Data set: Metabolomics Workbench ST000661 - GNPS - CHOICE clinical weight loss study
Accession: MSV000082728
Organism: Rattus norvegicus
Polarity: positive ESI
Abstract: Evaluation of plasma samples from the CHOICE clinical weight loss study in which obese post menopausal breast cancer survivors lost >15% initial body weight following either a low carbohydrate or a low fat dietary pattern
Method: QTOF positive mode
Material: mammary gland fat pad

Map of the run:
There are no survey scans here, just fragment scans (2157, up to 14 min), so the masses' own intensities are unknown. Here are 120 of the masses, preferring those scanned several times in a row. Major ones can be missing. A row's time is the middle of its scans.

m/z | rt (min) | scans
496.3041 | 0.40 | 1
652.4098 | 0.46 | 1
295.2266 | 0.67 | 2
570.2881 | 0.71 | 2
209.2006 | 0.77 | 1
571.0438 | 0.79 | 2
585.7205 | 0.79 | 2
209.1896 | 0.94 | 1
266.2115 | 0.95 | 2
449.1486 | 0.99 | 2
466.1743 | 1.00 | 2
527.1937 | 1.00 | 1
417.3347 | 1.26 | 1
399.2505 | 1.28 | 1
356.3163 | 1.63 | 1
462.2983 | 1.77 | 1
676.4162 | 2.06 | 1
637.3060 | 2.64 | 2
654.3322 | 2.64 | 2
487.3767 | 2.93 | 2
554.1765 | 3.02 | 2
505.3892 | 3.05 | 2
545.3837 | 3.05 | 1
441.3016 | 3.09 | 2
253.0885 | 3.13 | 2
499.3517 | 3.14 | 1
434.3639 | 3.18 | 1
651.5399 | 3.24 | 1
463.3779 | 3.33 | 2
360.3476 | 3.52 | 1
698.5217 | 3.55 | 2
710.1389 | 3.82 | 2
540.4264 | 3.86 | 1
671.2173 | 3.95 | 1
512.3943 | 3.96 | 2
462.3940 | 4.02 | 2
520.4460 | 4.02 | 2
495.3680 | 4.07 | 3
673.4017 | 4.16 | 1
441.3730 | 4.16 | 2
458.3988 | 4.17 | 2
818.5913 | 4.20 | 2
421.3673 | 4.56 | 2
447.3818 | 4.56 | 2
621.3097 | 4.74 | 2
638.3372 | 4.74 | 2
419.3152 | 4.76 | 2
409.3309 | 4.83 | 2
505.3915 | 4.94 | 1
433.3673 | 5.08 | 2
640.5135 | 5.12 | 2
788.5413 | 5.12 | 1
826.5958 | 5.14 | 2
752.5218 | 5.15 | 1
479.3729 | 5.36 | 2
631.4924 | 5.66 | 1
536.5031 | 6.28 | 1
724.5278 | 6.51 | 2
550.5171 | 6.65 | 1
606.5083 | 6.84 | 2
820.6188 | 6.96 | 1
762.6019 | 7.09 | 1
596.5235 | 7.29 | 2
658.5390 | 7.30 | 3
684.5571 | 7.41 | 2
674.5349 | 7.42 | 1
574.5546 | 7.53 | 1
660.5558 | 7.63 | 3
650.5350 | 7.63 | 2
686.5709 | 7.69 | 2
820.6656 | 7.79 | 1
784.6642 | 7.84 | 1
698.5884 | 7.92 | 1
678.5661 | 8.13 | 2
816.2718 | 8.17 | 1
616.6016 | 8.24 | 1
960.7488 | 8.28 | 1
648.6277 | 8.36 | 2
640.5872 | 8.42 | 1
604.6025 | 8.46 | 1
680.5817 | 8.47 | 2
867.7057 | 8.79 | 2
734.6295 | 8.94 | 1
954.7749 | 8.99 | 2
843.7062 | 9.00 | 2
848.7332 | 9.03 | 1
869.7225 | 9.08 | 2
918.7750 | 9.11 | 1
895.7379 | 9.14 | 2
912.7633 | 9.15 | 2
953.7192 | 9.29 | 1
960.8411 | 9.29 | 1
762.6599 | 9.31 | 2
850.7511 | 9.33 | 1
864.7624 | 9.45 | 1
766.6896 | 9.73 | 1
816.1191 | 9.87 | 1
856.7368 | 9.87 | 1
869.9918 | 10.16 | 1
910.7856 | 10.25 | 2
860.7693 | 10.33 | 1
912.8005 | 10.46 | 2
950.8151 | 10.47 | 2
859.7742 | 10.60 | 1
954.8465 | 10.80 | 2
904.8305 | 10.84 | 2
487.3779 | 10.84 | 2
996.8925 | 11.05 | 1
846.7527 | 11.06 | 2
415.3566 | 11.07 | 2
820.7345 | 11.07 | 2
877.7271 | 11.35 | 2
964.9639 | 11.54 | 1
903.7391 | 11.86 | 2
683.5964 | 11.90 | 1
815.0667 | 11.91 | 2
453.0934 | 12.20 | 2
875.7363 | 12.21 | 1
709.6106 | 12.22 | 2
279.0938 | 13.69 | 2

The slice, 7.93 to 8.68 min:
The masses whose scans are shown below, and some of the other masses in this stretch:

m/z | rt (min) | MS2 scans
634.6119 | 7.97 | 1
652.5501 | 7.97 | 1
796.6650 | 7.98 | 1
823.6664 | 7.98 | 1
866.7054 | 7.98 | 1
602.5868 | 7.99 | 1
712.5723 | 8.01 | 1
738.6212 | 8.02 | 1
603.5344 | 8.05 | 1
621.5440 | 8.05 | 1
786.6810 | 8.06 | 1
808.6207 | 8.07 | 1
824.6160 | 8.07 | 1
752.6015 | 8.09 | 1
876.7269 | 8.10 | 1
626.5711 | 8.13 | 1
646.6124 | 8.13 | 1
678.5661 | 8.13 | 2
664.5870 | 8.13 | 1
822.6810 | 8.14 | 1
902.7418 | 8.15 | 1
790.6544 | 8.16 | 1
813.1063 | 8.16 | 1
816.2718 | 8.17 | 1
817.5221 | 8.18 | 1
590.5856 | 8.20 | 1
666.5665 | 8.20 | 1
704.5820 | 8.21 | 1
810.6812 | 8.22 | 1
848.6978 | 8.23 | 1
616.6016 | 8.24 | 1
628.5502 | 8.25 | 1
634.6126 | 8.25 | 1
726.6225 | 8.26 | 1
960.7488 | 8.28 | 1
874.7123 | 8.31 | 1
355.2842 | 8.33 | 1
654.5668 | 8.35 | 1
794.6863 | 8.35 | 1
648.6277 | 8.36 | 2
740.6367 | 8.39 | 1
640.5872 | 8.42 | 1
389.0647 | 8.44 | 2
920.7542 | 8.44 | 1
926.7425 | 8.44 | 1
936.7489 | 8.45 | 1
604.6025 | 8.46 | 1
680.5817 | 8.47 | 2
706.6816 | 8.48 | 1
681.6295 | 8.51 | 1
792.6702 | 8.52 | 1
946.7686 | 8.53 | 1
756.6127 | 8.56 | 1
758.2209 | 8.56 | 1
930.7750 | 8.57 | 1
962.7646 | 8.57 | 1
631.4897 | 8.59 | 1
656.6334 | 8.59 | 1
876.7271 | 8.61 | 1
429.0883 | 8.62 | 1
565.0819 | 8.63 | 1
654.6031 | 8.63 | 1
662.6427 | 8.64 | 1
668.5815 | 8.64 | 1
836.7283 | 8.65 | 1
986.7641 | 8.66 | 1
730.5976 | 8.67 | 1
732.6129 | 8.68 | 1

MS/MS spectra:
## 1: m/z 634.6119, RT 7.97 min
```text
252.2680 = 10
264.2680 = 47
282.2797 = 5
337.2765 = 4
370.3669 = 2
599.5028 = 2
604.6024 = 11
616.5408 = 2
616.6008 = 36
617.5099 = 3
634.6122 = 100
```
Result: Cer 18:1;O2/23:1, C41H79NO3, [M+H]+; ceramide by its class-specific fragments.
Peaks:
  252.2680 = C17H34N+
  264.2680 = C18H34N+
  282.2797 = C18H36NO+
  370.3669 = C23H48NO2+
  604.6024 = C40H78NO2+
  616.6008 = C41H78NO2+
  634.6122 = C41H80NO3+ (precursor)

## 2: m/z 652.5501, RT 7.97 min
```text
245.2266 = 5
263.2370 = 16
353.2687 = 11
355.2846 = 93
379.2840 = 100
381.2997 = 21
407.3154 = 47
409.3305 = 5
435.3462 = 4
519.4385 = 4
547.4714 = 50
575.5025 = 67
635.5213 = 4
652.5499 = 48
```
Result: [M+NH4]+ of TG 36:2, C39H70O6 (rule-based lipid annotation).
Peaks:
  245.2266 = C18H29+
  263.2370 = C18H31O+
  353.2687 = C21H37O4+
  355.2846 = C21H39O4+
  379.2840 = C23H39O4+
  381.2997 = C23H41O4+
  407.3154 = C25H43O4+
  409.3305 = C25H45O4+
  435.3462 = C27H47O4+
  519.4385 = C33H59O4+
  547.4714 = C35H63O4+
  575.5025 = C37H67O4+
  635.5213 = C39H71O6+
  652.5499 = C39H74NO6+ (precursor)

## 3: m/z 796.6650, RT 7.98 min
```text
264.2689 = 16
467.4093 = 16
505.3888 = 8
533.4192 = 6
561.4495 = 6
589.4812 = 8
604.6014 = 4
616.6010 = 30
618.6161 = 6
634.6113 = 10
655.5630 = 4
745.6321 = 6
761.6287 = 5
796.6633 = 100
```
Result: hexosylceramide; HexCer 18:1;O2/23:1; C47H89NO8; [M+H]+.
Peaks:
  264.2689 = C18H34N+
  467.4093 = C29H55O4+
  604.6014 = C40H78NO2+
  616.6010 = C41H78NO2+
  618.6161 = C41H80NO2+
  634.6113 = C41H80NO3+
  761.6287 = C47H85O7+
  796.6633 = C47H90NO8+ (precursor)

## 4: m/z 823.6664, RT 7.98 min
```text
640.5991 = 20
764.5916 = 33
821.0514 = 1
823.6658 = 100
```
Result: Lipid SM 41:1;O2 (C46H93N2O6P, [M+Na]+); chains and positions are not fixed. Confidence 0.93.
Peaks:
  764.5916 = C43H84NNaO6P+
  823.6658 = C46H93N2NaO6P+ (precursor)

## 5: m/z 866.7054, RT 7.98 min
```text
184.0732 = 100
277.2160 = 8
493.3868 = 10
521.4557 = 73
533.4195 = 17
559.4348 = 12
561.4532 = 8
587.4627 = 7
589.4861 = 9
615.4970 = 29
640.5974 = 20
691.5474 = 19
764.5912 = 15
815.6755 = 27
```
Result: Best ion formula, uncertain: C48H98N3NaO6P+. Another ion of the same compound would help confirm this.

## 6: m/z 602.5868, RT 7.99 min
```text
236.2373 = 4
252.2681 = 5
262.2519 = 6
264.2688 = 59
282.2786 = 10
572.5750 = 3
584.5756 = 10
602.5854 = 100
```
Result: Ion formula C40H76NO2+; adduct and structure open. Confidence 1.00.
Peaks:
  236.2373 = C16H30N+
  252.2681 = C17H34N+
  262.2519 = C18H32N+
  264.2688 = C18H34N+
  282.2786 = C18H36NO+
  572.5750 = C39H74NO+
  584.5756 = C40H74NO+
  602.5854 = C40H76NO2+ (precursor)

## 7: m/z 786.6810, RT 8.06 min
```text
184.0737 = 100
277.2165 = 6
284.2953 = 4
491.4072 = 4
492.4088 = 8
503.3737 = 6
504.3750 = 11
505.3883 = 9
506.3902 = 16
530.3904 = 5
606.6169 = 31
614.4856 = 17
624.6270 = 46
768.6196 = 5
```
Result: Precursor loses C6H10O5 to 624.6270, C6H12O6 to 606.6169.

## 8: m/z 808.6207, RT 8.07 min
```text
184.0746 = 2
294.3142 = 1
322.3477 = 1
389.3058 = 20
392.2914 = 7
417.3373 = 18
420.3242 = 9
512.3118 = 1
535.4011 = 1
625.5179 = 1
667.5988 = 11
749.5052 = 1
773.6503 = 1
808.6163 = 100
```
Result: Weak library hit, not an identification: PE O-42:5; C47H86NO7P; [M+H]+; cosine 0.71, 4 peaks. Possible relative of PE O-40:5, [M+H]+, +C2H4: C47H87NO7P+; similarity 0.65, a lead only.

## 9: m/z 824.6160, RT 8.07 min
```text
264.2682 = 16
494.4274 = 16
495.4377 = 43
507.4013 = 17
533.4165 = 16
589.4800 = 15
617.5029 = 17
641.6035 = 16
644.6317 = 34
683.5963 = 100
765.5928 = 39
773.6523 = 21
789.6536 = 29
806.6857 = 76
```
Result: Level 4: C47H87NO8P+.
Peaks:
  264.2682 = C18H34N+
  589.4800 = C37H65O5+
  644.6317 = C43H82NO2+
  683.5963 = C45H79O4+

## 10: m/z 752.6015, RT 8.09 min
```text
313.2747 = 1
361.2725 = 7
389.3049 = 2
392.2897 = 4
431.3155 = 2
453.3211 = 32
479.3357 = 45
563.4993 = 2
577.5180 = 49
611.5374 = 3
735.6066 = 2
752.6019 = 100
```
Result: Best ion formula, uncertain: C44H82NO8+.
Peaks:
  361.2725 = C23H37O3+
  389.3049 = C25H41O3+
  453.3211 = C26H45O6+
  479.3357 = C28H47O6+
  577.5180 = C37H69O4+
  611.5374 = C41H71O3+
  752.6019 = C44H82NO8+ (precursor)

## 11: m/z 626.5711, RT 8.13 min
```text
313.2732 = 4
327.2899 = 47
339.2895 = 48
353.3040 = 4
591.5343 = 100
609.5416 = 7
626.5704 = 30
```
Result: DG 17:0_18:1, C38H72O5, [M+NH4]+; diacylglycerol by its class-specific fragments.
Peaks:
  313.2732 = C19H37O3+
  327.2899 = C20H39O3+
  339.2895 = C21H39O3+
  591.5343 = C38H71O4+
  626.5704 = C38H76NO5+ (precursor)

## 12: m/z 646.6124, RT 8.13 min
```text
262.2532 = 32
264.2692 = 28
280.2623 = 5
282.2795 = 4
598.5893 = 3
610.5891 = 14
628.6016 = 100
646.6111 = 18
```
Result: C42H80NO3+; most likely C42H79NO3 as [M+H]+. No structure assigned. Confidence 0.99. Class: Sphingolipids.
Peaks:
  262.2532 = C18H32N+
  264.2692 = C18H34N+
  280.2623 = C18H34NO+
  282.2795 = C18H36NO+
  610.5891 = C42H76NO+
  628.6016 = C42H78NO2+
  646.6111 = C42H80NO3+ (precursor)

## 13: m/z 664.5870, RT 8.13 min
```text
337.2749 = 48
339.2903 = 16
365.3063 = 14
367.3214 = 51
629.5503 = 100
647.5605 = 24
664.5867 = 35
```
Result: Level 3: DG 18:2_20:1 | C41H74O5 | [M+NH4]+.
Peaks:
  337.2749 = C21H37O3+
  339.2903 = C21H39O3+
  365.3063 = C23H41O3+
  367.3214 = C23H43O3+
  629.5503 = C41H73O4+
  647.5605 = C41H75O5+
  664.5867 = C41H78NO5+ (precursor)

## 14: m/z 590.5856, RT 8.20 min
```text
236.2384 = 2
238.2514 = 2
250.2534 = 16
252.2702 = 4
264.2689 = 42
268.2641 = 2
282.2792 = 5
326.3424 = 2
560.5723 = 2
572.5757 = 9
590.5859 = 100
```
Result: Cer 39:1;O2, C39H77NO3, [M+H-H2O]+; ceramide by its class-specific fragments.
Peaks:
  236.2384 = C16H30N+
  250.2534 = C17H32N+
  252.2702 = C17H34N+
  264.2689 = C18H34N+
  268.2641 = C17H34NO+
  282.2792 = C18H36NO+
  326.3424 = C21H44NO+
  572.5757 = C39H74NO+
  590.5859 = C39H76NO2+ (precursor)

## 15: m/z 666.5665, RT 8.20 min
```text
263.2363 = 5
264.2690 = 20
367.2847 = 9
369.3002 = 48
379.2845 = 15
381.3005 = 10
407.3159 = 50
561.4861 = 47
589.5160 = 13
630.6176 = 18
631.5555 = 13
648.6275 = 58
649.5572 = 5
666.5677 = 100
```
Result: Best ion formula, uncertain: C40H76NO6+. Confidence 0.82.
Peaks:
  263.2363 = C18H31O+
  264.2690 = C18H34N+
  367.2847 = C22H39O4+
  369.3002 = C22H41O4+
  379.2845 = C23H39O4+
  381.3005 = C23H41O4+
  407.3159 = C25H43O4+
  561.4861 = C36H65O4+
  589.5160 = C38H69O4+
  631.5555 = C40H73NO4+•
  666.5677 = C40H76NO6+ (precursor)

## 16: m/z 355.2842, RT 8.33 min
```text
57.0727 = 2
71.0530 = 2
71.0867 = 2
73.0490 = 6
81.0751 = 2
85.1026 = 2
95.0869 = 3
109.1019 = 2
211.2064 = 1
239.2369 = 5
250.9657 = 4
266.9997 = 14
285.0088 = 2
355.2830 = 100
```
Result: Reads as siloxane background ion. Confidence 0.95.

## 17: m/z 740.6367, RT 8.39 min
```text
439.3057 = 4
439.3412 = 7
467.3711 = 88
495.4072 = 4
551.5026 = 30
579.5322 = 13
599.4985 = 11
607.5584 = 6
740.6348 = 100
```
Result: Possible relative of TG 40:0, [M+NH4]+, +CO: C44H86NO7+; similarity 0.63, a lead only.

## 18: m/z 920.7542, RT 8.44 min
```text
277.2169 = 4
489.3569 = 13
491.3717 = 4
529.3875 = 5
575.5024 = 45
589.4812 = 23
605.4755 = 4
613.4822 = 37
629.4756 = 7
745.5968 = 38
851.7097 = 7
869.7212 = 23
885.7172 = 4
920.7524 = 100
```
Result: Best ion formula, uncertain: C55H102NO9+.
Peaks:
  277.2169 = C18H29O2+
  489.3569 = C30H49O5+
  491.3717 = C30H51O5+
  575.5024 = C37H67O4+
  589.4812 = C37H65O5+
  605.4755 = C37H65O6+
  745.5968 = C46H81O7+
  885.7172 = C55H97O8+
  920.7524 = C55H102NO9+ (precursor)

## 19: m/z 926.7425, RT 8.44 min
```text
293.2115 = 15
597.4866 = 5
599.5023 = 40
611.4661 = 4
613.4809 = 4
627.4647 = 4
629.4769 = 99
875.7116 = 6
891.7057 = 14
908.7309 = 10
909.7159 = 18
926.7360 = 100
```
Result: Precursor loses NH3 to 909.7159, H2O to 908.7309, H2O + NH3 to 891.7057.

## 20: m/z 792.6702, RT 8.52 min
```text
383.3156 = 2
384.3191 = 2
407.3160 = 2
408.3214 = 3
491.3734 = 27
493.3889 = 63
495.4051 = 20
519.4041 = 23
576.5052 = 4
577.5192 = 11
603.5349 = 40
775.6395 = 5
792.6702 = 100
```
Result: Best ion formula, uncertain: C48H90NO7+.
Peaks:
  491.3734 = C30H51O5+
  493.3889 = C30H53O5+
  495.4051 = C30H55O5+
  519.4041 = C32H55O5+
  577.5192 = C37H69O4+
  603.5349 = C39H71O4+
  792.6702 = C48H90NO7+ (precursor)

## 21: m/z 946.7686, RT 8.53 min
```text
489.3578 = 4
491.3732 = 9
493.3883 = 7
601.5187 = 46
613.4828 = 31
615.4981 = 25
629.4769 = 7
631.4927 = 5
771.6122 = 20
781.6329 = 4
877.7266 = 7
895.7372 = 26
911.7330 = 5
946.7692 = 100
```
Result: Best ion formula, uncertain: C57H104NO9+.
Peaks:
  489.3578 = C30H49O5+
  491.3732 = C30H51O5+
  493.3883 = C30H53O5+
  601.5187 = C39H69O4+
  613.4828 = C39H65O5+
  615.4981 = C39H67O5+
  629.4769 = C39H65O6+
  631.4927 = C39H67O6+
  771.6122 = C48H83O7+
  911.7330 = C57H99O8+
  946.7692 = C57H104NO9+ (precursor)

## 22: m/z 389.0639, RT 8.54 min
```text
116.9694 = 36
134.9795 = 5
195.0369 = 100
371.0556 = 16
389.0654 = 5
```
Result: Possibly a dimer of the ion at 195.0369. Precursor loses H2O to 371.0556. Tentative formulas, best first: C19H13F3N2O2P+, score 0.47.

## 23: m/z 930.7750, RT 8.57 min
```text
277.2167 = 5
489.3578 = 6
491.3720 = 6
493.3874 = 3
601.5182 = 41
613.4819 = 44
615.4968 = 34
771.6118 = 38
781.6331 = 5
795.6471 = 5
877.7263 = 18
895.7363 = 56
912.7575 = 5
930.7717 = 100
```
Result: C57H104NO8+; most likely C57H100O8 as [M+NH4]+. No structure assigned. Confidence 0.94. Class: Glycerolipids.
Peaks:
  277.2167 = C18H29O2+
  489.3578 = C30H49O5+
  491.3720 = C30H51O5+
  493.3874 = C30H53O5+
  601.5182 = C39H69O4+
  613.4819 = C39H65O5+
  615.4968 = C39H67O5+
  771.6118 = C48H83O7+
  877.7263 = C57H97O6+
  895.7363 = C57H99O7+
  930.7717 = C57H104NO8+ (precursor)

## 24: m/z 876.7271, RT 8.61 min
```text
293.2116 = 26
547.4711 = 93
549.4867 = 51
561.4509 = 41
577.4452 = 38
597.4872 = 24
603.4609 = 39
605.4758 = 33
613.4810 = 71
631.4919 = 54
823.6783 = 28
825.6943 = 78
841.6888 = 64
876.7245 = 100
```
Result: Best ion formula, uncertain: C53H98NO8+. Confidence 0.89. Class: Glycerolipids.
Peaks:
  293.2116 = C18H29O3+
  547.4711 = C35H63O4+
  549.4867 = C35H65O4+
  561.4509 = C35H61O5+
  577.4452 = C35H61O6+
  603.4609 = C37H63O6+
  605.4758 = C37H65O6+
  631.4919 = C39H67O6+
  823.6783 = C53H91O6+
  841.6888 = C53H93O7+
  876.7245 = C53H98NO8+ (precursor)

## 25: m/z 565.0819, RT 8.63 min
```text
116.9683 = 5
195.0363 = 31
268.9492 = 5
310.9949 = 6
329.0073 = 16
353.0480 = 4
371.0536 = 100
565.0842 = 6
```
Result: Tentative formulas, best first: C16H27N2O16P2+, score 0.32.

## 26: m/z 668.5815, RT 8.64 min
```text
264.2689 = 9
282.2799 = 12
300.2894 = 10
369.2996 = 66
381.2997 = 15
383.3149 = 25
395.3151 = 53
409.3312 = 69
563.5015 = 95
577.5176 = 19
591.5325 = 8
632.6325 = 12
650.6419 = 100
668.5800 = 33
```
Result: Ion formula C40H78NO6+; adduct and structure open. Confidence 0.97.
Peaks:
  264.2689 = C18H34N+
  282.2799 = C18H36NO+
  300.2894 = C18H38NO2+
  369.2996 = C22H41O4+
  381.2997 = C23H41O4+
  383.3149 = C23H43O4+
  395.3151 = C24H43O4+
  409.3312 = C25H45O4+
  563.5015 = C36H67O4+
  577.5176 = C37H69O4+
  591.5325 = C38H71O4+
  668.5800 = C40H78NO6+ (precursor)

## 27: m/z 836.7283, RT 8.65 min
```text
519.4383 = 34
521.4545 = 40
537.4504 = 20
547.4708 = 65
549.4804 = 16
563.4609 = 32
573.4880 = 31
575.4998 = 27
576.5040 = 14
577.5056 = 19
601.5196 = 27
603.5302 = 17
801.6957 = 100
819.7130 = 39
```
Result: Best ion formula, uncertain: C51H98NO7+.
Peaks:
  519.4383 = C33H59O4+
  521.4545 = C33H61O4+
  537.4504 = C33H61O5+
  547.4708 = C35H63O4+
  577.5056 = C33H69O7+
  801.6957 = C51H93O6+
  819.7130 = C51H95O7+

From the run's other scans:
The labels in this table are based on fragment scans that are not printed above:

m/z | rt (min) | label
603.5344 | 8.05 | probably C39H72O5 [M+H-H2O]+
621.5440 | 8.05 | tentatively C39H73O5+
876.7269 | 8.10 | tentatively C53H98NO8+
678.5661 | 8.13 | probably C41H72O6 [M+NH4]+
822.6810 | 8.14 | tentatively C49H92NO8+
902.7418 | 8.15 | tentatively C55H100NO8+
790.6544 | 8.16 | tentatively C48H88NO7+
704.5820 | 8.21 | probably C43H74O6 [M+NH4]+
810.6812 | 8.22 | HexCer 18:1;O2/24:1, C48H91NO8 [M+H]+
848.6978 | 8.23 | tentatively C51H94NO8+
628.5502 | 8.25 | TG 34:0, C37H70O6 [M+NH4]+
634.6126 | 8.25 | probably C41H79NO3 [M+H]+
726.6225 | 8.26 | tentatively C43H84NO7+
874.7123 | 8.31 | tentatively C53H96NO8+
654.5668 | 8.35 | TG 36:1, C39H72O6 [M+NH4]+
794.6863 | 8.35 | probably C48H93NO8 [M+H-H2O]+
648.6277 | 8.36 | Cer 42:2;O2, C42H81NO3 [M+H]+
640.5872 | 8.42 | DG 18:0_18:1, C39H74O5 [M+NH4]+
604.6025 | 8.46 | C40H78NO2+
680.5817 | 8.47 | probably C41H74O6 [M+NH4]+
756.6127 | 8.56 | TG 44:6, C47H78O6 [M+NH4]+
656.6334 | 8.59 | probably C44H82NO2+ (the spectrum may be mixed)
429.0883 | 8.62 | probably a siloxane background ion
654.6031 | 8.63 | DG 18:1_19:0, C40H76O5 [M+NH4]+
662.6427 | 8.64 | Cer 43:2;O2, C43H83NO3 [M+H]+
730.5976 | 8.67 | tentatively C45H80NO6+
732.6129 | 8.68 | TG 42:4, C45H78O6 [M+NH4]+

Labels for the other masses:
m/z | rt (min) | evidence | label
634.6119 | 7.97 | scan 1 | Cer 18:1;O2/23:1, C41H79NO3 [M+H]+
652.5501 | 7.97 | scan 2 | TG 36:2, C39H70O6 [M+NH4]+
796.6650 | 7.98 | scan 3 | HexCer 18:1;O2/23:1, C47H89NO8 [M+H]+
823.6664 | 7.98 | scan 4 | SM 41:1;O2, C46H93N2O6P [M+Na]+
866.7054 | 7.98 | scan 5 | tentatively C48H98N3NaO6P+
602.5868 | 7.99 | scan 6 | C40H76NO2+
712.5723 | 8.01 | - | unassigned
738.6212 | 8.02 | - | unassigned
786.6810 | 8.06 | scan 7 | unassigned
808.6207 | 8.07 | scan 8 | unassigned
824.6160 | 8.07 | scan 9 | C47H87NO8P+
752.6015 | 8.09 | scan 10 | tentatively C44H82NO8+
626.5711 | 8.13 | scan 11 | DG 17:0_18:1, C38H72O5 [M+NH4]+
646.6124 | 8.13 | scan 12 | probably C42H79NO3 [M+H]+
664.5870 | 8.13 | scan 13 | DG 18:2_20:1, C41H74O5 [M+NH4]+
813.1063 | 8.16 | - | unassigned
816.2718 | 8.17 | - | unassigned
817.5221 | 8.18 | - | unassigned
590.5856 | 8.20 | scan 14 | Cer 39:1;O2, C39H77NO3 [M+H-H2O]+
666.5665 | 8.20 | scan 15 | tentatively C40H76NO6+
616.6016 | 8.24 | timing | probably [M+H-H2O]+ of the molecule that gives 634.6126 (C41H79NO3)
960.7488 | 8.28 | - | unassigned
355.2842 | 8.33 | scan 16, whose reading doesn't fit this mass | unassigned
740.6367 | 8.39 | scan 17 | unassigned
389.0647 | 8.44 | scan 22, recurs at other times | unassigned (perhaps background, or a peak's tail)
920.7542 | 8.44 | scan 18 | tentatively C55H102NO9+
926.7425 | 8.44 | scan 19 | unassigned
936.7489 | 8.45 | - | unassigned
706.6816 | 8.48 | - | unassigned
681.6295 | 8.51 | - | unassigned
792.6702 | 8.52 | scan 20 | tentatively C48H90NO7+
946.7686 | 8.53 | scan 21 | tentatively C57H104NO9+
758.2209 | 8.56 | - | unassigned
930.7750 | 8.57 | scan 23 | probably C57H100O8 [M+NH4]+
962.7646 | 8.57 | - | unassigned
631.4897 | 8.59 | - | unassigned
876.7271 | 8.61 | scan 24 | tentatively C53H98NO8+
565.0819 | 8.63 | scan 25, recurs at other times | unassigned (perhaps background, or a peak's tail)
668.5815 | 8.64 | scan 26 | C40H78NO6+
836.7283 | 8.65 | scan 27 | tentatively C51H98NO7+
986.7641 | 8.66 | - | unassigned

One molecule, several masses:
- At 8.25 min, 2 masses probably come from one molecule, C41H79NO3: 634.6126 [M+H]+ and 616.6016 [M+H-H2O]+.